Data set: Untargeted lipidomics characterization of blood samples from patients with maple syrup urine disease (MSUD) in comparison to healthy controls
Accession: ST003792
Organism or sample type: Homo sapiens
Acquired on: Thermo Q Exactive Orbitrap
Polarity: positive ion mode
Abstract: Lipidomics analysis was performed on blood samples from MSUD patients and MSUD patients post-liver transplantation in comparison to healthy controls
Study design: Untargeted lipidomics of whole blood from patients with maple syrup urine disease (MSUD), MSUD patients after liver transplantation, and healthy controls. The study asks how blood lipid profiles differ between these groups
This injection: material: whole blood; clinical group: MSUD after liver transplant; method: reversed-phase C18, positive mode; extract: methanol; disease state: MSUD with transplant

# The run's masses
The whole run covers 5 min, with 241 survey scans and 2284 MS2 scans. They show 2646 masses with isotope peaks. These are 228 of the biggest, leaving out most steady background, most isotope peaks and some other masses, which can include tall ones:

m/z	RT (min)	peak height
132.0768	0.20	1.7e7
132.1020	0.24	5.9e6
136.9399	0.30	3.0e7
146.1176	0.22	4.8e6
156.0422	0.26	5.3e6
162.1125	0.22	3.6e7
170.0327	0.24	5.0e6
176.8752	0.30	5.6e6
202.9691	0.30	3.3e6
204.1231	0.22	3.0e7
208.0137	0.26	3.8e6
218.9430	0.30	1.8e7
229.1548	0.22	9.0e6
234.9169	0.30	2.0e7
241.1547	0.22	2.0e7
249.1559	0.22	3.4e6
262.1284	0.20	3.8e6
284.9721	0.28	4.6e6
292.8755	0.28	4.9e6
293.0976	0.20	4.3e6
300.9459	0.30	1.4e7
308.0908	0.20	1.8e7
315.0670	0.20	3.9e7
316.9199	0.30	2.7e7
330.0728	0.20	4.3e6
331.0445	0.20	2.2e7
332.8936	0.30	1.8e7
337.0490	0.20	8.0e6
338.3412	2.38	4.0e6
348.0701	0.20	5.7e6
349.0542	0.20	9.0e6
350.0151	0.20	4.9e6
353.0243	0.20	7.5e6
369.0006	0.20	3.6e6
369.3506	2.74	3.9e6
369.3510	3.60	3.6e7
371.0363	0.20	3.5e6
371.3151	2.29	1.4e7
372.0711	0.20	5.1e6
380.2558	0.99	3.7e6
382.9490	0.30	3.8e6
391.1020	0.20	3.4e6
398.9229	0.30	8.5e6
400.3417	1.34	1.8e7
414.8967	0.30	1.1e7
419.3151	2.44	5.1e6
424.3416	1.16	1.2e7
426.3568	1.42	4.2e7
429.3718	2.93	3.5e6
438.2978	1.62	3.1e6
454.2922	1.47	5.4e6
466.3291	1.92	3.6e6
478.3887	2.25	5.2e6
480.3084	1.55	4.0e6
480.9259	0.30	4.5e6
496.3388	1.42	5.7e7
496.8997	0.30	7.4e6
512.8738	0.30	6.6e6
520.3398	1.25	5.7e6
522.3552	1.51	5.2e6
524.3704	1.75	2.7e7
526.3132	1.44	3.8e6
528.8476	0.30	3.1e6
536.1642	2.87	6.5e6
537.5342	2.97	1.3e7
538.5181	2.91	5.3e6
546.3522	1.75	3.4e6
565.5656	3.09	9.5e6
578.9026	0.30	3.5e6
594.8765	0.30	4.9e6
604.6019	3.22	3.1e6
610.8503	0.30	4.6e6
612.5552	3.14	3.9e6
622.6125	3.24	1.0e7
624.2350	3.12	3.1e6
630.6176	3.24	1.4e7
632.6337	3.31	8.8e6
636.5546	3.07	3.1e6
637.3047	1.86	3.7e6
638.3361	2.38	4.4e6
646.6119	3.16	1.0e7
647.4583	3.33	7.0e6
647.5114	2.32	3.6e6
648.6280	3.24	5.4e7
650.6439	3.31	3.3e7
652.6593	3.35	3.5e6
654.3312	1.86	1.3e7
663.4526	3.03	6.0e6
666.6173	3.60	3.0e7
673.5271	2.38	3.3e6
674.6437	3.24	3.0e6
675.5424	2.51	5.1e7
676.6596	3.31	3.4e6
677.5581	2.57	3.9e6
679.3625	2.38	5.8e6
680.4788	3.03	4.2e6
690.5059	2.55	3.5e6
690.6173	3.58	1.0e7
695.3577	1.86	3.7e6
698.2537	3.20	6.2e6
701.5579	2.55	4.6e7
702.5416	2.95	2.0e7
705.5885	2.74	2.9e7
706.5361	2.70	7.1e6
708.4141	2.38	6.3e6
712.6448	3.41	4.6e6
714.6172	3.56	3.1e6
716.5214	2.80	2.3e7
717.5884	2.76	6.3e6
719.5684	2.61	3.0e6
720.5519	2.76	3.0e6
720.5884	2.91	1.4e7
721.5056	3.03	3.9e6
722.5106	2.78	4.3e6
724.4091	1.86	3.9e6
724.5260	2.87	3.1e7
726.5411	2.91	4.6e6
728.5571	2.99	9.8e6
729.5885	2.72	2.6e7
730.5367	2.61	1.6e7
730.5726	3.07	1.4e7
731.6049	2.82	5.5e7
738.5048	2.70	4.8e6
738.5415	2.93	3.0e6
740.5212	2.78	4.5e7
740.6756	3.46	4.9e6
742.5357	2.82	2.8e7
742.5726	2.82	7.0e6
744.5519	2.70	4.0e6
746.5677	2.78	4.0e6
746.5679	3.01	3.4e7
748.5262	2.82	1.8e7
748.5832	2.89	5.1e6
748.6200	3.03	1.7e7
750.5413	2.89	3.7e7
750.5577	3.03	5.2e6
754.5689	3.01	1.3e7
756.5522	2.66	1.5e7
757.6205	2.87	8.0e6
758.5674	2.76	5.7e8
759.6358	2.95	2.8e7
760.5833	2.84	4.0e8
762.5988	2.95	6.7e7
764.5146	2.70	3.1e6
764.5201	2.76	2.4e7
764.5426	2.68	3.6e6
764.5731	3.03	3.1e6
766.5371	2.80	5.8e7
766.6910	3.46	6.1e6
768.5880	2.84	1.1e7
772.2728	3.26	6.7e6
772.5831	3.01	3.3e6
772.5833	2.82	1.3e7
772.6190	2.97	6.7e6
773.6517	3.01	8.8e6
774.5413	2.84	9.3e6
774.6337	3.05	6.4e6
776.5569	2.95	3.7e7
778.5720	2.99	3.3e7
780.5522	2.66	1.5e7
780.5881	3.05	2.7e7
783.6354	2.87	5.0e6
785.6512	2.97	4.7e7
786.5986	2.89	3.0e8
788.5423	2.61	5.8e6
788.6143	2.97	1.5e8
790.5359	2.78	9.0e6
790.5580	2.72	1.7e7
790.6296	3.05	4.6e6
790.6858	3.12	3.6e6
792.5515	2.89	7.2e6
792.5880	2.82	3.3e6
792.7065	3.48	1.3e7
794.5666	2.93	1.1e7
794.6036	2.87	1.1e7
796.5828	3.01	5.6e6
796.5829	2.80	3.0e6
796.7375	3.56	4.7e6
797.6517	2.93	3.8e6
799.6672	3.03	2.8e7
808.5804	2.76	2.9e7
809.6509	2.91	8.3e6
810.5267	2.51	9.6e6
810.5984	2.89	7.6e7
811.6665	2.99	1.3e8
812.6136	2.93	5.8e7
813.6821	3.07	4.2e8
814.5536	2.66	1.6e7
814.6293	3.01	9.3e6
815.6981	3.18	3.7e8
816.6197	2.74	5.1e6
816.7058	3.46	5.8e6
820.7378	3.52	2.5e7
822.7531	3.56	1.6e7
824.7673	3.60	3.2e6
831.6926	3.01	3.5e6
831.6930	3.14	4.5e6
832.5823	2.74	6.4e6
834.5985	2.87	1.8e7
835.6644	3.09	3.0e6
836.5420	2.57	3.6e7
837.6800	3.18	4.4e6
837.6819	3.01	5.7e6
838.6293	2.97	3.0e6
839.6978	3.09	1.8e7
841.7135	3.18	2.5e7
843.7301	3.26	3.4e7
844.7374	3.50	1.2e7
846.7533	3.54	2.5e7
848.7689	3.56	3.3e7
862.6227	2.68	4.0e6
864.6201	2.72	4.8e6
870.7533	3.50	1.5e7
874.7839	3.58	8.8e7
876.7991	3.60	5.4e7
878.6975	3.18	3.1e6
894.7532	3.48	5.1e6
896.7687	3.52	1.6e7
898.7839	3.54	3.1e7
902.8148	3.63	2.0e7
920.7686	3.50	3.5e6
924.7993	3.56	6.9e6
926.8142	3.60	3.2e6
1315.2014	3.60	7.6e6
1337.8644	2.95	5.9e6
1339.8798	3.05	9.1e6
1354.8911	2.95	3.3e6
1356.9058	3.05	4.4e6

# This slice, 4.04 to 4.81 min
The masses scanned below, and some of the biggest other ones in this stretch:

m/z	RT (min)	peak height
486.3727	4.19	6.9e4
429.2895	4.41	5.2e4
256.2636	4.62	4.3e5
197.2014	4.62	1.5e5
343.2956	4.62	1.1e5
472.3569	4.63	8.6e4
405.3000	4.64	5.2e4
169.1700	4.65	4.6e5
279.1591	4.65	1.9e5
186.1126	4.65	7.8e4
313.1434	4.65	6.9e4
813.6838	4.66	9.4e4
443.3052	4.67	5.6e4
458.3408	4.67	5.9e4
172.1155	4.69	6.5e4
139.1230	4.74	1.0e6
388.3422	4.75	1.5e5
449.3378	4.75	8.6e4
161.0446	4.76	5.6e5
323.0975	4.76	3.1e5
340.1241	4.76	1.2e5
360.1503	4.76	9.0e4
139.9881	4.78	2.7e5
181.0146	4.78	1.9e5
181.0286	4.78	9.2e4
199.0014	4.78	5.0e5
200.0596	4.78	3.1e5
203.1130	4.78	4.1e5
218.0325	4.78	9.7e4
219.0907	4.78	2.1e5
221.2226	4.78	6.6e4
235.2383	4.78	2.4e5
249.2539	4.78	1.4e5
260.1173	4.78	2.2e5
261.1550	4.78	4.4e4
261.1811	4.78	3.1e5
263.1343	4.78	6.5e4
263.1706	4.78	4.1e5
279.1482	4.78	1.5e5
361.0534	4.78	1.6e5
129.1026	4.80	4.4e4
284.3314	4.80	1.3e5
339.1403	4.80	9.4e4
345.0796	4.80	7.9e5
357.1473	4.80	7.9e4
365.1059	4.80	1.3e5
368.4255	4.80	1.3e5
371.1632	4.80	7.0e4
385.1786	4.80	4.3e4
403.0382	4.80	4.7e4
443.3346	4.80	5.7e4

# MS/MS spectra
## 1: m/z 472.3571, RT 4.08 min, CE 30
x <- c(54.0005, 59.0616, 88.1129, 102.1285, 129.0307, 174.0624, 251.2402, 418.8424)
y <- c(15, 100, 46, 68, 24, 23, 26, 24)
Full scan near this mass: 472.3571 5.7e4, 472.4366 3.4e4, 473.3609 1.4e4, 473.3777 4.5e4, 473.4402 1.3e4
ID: Not annotated.

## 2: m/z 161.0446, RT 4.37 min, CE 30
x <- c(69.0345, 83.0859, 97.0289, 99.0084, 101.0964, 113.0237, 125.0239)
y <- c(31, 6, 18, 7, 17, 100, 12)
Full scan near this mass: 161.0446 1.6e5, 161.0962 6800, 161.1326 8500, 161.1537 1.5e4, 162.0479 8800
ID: Tentative composition C6H9O5+. (p = 0.88).
Peaks:
  m/z 125.0239 C6H5O3+ (loss of 2 H2O)
  m/z 113.0237 C5H5O3+ (loss of CH4O2)
  m/z 99.0084 C4H3O3+ (loss of C2H6O2)
  m/z 97.0289 C5H5O2+ (loss of CH2O2 + H2O)
  m/z 69.0345 C4H5O+ (loss of C2H4O4)

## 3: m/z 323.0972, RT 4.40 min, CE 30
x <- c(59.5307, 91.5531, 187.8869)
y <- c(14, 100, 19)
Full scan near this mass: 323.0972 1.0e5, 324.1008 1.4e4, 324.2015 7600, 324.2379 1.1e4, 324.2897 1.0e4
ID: Tentative composition C12H19O10+. A better scan would help confirm this. Much of the strong signal is not assigned to this ion.

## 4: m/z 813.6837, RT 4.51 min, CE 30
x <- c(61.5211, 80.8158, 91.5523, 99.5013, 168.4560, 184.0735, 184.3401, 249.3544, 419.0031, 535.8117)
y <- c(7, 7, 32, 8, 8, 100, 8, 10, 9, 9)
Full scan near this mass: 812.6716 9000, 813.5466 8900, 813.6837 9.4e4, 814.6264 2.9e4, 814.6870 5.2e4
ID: Likely the lipid SM 42:2;O2 (C47H93N2O6P, [M+H]+). (p = 0.89).
Peaks:
  m/z 184.0735 C5H15NO4P+

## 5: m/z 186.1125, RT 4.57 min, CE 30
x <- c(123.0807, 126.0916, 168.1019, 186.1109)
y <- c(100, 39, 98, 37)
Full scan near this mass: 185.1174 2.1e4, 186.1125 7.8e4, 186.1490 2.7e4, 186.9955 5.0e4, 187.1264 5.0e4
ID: Likely formula C9H15NO3 ([M+H]+, ion C9H16NO3+). (p = 0.74).
Chance of each structure for C9H15NO3 [M+H]+:
  Ecgonine, CN1C2CCC1C(C(=O)O)C(O)C2: 0.34
  2-[(1R,5S)-3-oxa-9-azabicyclo[3.3.1]nonan-7-yl]acetic acid, O=C(O)CC1CC2COCC(C1)N2: 0.03
  not listed: 0.63
Peaks:
  m/z 168.1019 C9H14NO2+ (loss of H2O)
  m/z 126.0916 C7H12NO+ (loss of C2H4O2)
  m/z 123.0807 C8H11O+ (loss of CH5NO2)

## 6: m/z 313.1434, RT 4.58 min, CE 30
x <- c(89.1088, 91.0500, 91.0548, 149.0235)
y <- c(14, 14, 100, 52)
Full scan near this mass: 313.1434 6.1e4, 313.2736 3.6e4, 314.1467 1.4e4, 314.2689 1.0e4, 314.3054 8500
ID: [M+H]+ of C19H20O4; probably Benzyl butyl phthalate, CCCCOC(=O)c1ccccc1C(=O)OCc1ccccc1 or a near isomer. (p = 0.82) The spectrum may be mixed.
Peaks:
  m/z 149.0235 C8H5O3+ (loss of C11H16O)
  m/z 91.0548 C7H7+

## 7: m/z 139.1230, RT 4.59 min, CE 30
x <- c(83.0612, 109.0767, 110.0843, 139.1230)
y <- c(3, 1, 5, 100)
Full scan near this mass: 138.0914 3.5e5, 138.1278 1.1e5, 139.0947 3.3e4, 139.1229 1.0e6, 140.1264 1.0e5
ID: Likely formula C8H14N2 ([M+H]+, ion C8H15N2+). (p = 0.81).
Peaks:
  m/z 139.1230 precursor
  m/z 109.0767 C6H9N2+ (loss of C2H6)
  m/z 83.0612 C4H7N2+ (loss of C4H8)

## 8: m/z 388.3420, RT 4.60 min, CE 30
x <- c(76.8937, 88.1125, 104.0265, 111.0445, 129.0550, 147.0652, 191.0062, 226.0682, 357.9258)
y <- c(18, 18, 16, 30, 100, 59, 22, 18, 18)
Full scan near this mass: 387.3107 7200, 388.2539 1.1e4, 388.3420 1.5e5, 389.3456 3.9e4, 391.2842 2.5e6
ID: [M+NH4]+ of C22H42O4; best candidate, uncertain: Di(2-ethylhexyl) adipate, CCCCC(CC)COC(=O)CCCCC(=O)OCC(CC)CCCC. (p = 0.59). Likely class: Fatty Acyls.
Chance of each structure for C22H42O4 [M+NH4]+:
  Di(2-ethylhexyl) adipate, CCCCC(CC)COC(=O)CCCCC(=O)OCC(CC)CCCC: 0.59
  Dioctyl adipate, CCCCCCCCOC(=O)CCCCC(=O)OCCCCCCCC: 0.13
  dioctan-2-yl hexanedioate, CCCCCCC(C)OC(=O)CCCCC(=O)OC(C)CCCCCC: 0.03
  not listed: 0.25
Peaks:
  m/z 147.0652 C6H11O4+
  m/z 129.0550 C6H9O3+
  m/z 111.0445 C6H7O2+

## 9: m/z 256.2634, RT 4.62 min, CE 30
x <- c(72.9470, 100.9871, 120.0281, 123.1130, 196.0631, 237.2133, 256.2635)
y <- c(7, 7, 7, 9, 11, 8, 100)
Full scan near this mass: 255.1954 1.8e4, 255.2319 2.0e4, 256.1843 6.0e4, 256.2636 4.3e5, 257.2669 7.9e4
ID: Ion formula C16H34NO+; adduct and structure open. A better scan would help confirm this.

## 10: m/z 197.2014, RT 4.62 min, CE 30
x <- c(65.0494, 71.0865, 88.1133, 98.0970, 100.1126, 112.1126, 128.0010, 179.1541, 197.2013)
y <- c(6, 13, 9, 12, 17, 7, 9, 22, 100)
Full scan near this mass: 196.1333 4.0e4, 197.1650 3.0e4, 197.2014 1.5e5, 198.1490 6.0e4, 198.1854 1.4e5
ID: Tentative composition C12H25N2+. (p = 0.82).
Peaks:
  m/z 197.2013 precursor
  m/z 112.1126 C7H14N+ (loss of C5H11N)
  m/z 100.1126 C6H14N+ (loss of C6H11N)
  m/z 98.0970 C6H12N+ (loss of C6H13N)
  m/z 88.1133 C5H14N+ (loss of C7H11N)
  m/z 71.0865 C5H11+ (loss of C7H14N2)

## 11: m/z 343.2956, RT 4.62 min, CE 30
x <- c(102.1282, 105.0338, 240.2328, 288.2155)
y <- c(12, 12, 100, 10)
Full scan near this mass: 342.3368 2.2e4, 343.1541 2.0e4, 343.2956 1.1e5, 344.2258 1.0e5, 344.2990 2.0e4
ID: Ion formula C19H39N2O3+; adduct and structure open. (p = 0.92).
Peaks:
  m/z 240.2328 C15H30NO+ (loss of C4H9NO2)
  m/z 105.0338 C7H5O+
  m/z 102.1282 C6H16N+

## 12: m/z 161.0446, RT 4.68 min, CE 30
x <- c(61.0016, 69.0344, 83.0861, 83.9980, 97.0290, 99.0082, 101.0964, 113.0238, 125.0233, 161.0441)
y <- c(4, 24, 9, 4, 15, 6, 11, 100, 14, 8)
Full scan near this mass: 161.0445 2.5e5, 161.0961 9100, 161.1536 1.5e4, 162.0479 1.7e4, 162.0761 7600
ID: Tentative composition C6H9O5+. (p = 0.88).
Peaks:
  m/z 161.0441 precursor
  m/z 125.0233 C6H5O3+ (loss of 2 H2O)
  m/z 113.0238 C5H5O3+ (loss of CH4O2)
  m/z 99.0082 C4H3O3+ (loss of C2H6O2)
  m/z 97.0290 C5H5O2+ (loss of CH2O2 + H2O)
  m/z 69.0344 C4H5O+ (loss of C2H4O4)

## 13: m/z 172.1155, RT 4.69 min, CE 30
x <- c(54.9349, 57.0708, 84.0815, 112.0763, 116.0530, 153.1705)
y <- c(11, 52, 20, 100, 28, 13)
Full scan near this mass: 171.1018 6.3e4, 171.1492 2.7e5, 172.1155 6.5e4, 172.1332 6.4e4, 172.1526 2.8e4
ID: No annotation. The spectrum may be mixed.

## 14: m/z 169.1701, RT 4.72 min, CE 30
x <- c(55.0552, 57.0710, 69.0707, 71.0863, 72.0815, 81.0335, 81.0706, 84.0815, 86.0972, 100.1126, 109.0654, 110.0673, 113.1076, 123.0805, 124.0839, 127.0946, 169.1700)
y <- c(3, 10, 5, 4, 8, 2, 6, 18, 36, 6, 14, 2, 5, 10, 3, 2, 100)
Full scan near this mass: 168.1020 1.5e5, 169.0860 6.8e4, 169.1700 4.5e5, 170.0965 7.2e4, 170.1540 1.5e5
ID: Likely formula C10H20N2 ([M+H]+, ion C10H21N2+). (p = 0.73).
Peaks:
  m/z 169.1700 precursor
  m/z 113.1076 C6H13N2+ (loss of C4H8)
  m/z 100.1126 C6H14N+ (loss of C4H7N)
  m/z 86.0972 C5H12N+ (loss of C5H9N)
  m/z 84.0815 C5H10N+ (loss of C5H11N)
  m/z 81.0706 C6H9+ (loss of C4H12N2)
  m/z 72.0815 C4H10N+ (loss of C6H11N)
  m/z 71.0863 C5H11+ (loss of C5H10N2)
  m/z 69.0707 C5H9+ (loss of C5H12N2)
  m/z 57.0710 C4H9+ (loss of C6H12N2)
  m/z 55.0552 C4H7+ (loss of C6H14N2)

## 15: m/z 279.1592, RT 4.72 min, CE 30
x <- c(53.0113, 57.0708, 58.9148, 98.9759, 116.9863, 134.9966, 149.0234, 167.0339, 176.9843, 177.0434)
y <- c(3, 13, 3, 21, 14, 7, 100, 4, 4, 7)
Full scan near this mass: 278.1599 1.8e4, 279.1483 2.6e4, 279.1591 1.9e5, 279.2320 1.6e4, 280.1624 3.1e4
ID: Likely formula C16H22O4 ([M+H]+, ion C16H23O4+). (p = 1.00).
Peaks:
  m/z 149.0234 C8H5O3+ (loss of C8H18O)
  m/z 57.0708 C4H9+

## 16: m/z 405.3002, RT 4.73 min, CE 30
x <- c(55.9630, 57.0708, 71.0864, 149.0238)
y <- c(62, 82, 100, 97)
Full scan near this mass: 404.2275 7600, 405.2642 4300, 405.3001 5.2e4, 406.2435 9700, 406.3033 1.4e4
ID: [M+H]+ of C25H40O4; a weak lead is 2-O-(7-methyloctyl) 1-O-octyl benzene-1,2-dicarboxylate, CCCCCCCCOC(=O)c1ccccc1C(=O)OCCCCCCC(C)C or something close to it. (p = 0.51).
Peaks:
  m/z 149.0238 C8H5O3+
  m/z 71.0864 C5H11+
  m/z 57.0708 C4H9+

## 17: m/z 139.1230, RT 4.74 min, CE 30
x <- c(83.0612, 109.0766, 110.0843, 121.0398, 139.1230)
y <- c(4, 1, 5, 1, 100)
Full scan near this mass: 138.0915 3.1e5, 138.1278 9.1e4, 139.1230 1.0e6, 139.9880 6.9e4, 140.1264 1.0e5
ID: Likely formula C8H14N2 ([M+H]+, ion C8H15N2+). (p = 0.81).
Peaks:
  m/z 139.1230 precursor
  m/z 109.0766 C6H9N2+ (loss of C2H6)
  m/z 83.0612 C4H7N2+ (loss of C4H8)

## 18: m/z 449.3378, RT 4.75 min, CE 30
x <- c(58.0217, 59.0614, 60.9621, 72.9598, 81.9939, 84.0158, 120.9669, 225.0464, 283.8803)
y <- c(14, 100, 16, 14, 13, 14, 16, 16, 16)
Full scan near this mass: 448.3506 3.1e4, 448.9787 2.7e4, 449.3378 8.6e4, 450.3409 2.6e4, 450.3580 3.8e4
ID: Tentative formulas, best first: C26H45N2O4+ 0.12.

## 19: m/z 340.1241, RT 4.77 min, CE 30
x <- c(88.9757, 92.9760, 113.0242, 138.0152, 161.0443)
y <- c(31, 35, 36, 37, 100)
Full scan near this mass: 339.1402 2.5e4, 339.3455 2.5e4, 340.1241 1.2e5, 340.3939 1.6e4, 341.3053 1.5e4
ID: Tentative composition C12H22NO10+. Another ion of the same compound would help confirm this. (p = 0.81).
Peaks:
  m/z 161.0443 C6H9O5+ (loss of C6H13NO5)
  m/z 113.0242 C5H5O3+

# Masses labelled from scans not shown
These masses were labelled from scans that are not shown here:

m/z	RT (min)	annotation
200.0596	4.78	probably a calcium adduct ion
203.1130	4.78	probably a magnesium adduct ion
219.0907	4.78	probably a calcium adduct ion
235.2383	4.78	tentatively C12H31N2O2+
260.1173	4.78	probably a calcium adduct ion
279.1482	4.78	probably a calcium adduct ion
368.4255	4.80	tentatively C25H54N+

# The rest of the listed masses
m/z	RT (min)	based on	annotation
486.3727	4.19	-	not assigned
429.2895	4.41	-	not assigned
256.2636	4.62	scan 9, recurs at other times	probably C16H34NO+ (perhaps background, or a peak's tail)
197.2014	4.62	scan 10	tentatively C12H25N2+
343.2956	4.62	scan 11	C19H39N2O3+
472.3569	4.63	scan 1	not assigned
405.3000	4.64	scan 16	tentatively 2-O-(7-methyloctyl) 1-O-octyl benzene-1,2-dicarboxylate or an isomer, C25H40O4 [M+H]+, usually a lab contaminant
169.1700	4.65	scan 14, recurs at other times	probably C10H20N2 [M+H]+ (perhaps background, or a peak's tail)
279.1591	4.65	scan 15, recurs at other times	probably C16H22O4 [M+H]+ (perhaps background, or a peak's tail)
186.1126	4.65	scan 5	probably C9H15NO3 [M+H]+
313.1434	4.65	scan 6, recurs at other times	likely Benzyl butyl phthalate or an isomer, C19H20O4 [M+H]+ (the spectrum may be mixed), usually a lab contaminant (perhaps background, or a peak's tail)
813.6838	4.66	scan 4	likely SM 42:2;O2, C47H93N2O6P [M+H]+
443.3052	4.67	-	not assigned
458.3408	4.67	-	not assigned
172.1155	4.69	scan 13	not assigned
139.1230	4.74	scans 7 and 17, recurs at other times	probably C8H14N2 [M+H]+ (perhaps background, or a peak's tail)
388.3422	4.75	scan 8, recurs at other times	tentatively Di(2-ethylhexyl) adipate, C22H42O4 [M+NH4]+, usually a lab contaminant (perhaps background, or a peak's tail)
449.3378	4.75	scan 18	not assigned
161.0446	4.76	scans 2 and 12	tentatively C6H9O5+
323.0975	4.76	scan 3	tentatively C12H19O10+ (the spectrum may be mixed), which with 345.0796 and 361.0534 fits [M+H]+ of C12H18O10
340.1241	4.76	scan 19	tentatively C12H22NO10+
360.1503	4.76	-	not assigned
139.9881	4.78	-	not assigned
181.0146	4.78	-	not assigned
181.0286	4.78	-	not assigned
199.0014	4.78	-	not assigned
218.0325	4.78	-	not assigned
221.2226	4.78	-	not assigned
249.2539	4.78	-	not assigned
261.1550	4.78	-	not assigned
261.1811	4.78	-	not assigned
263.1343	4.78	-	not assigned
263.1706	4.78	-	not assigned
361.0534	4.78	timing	probably [M+K]+ of the molecule that gives 323.0975 (tentatively C12H18O10)
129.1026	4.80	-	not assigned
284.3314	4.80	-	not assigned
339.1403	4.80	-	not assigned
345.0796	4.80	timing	probably [M+Na]+ of the molecule that gives 323.0975 (tentatively C12H18O10)
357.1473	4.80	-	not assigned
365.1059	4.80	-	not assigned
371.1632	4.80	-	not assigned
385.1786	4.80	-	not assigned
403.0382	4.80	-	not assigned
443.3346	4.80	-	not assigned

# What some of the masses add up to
- At 4.76 min, 3 masses probably come from one molecule, C12H18O10: 323.0975 [M+H]+, 345.0796 [M+Na]+ and 361.0534 [M+K]+.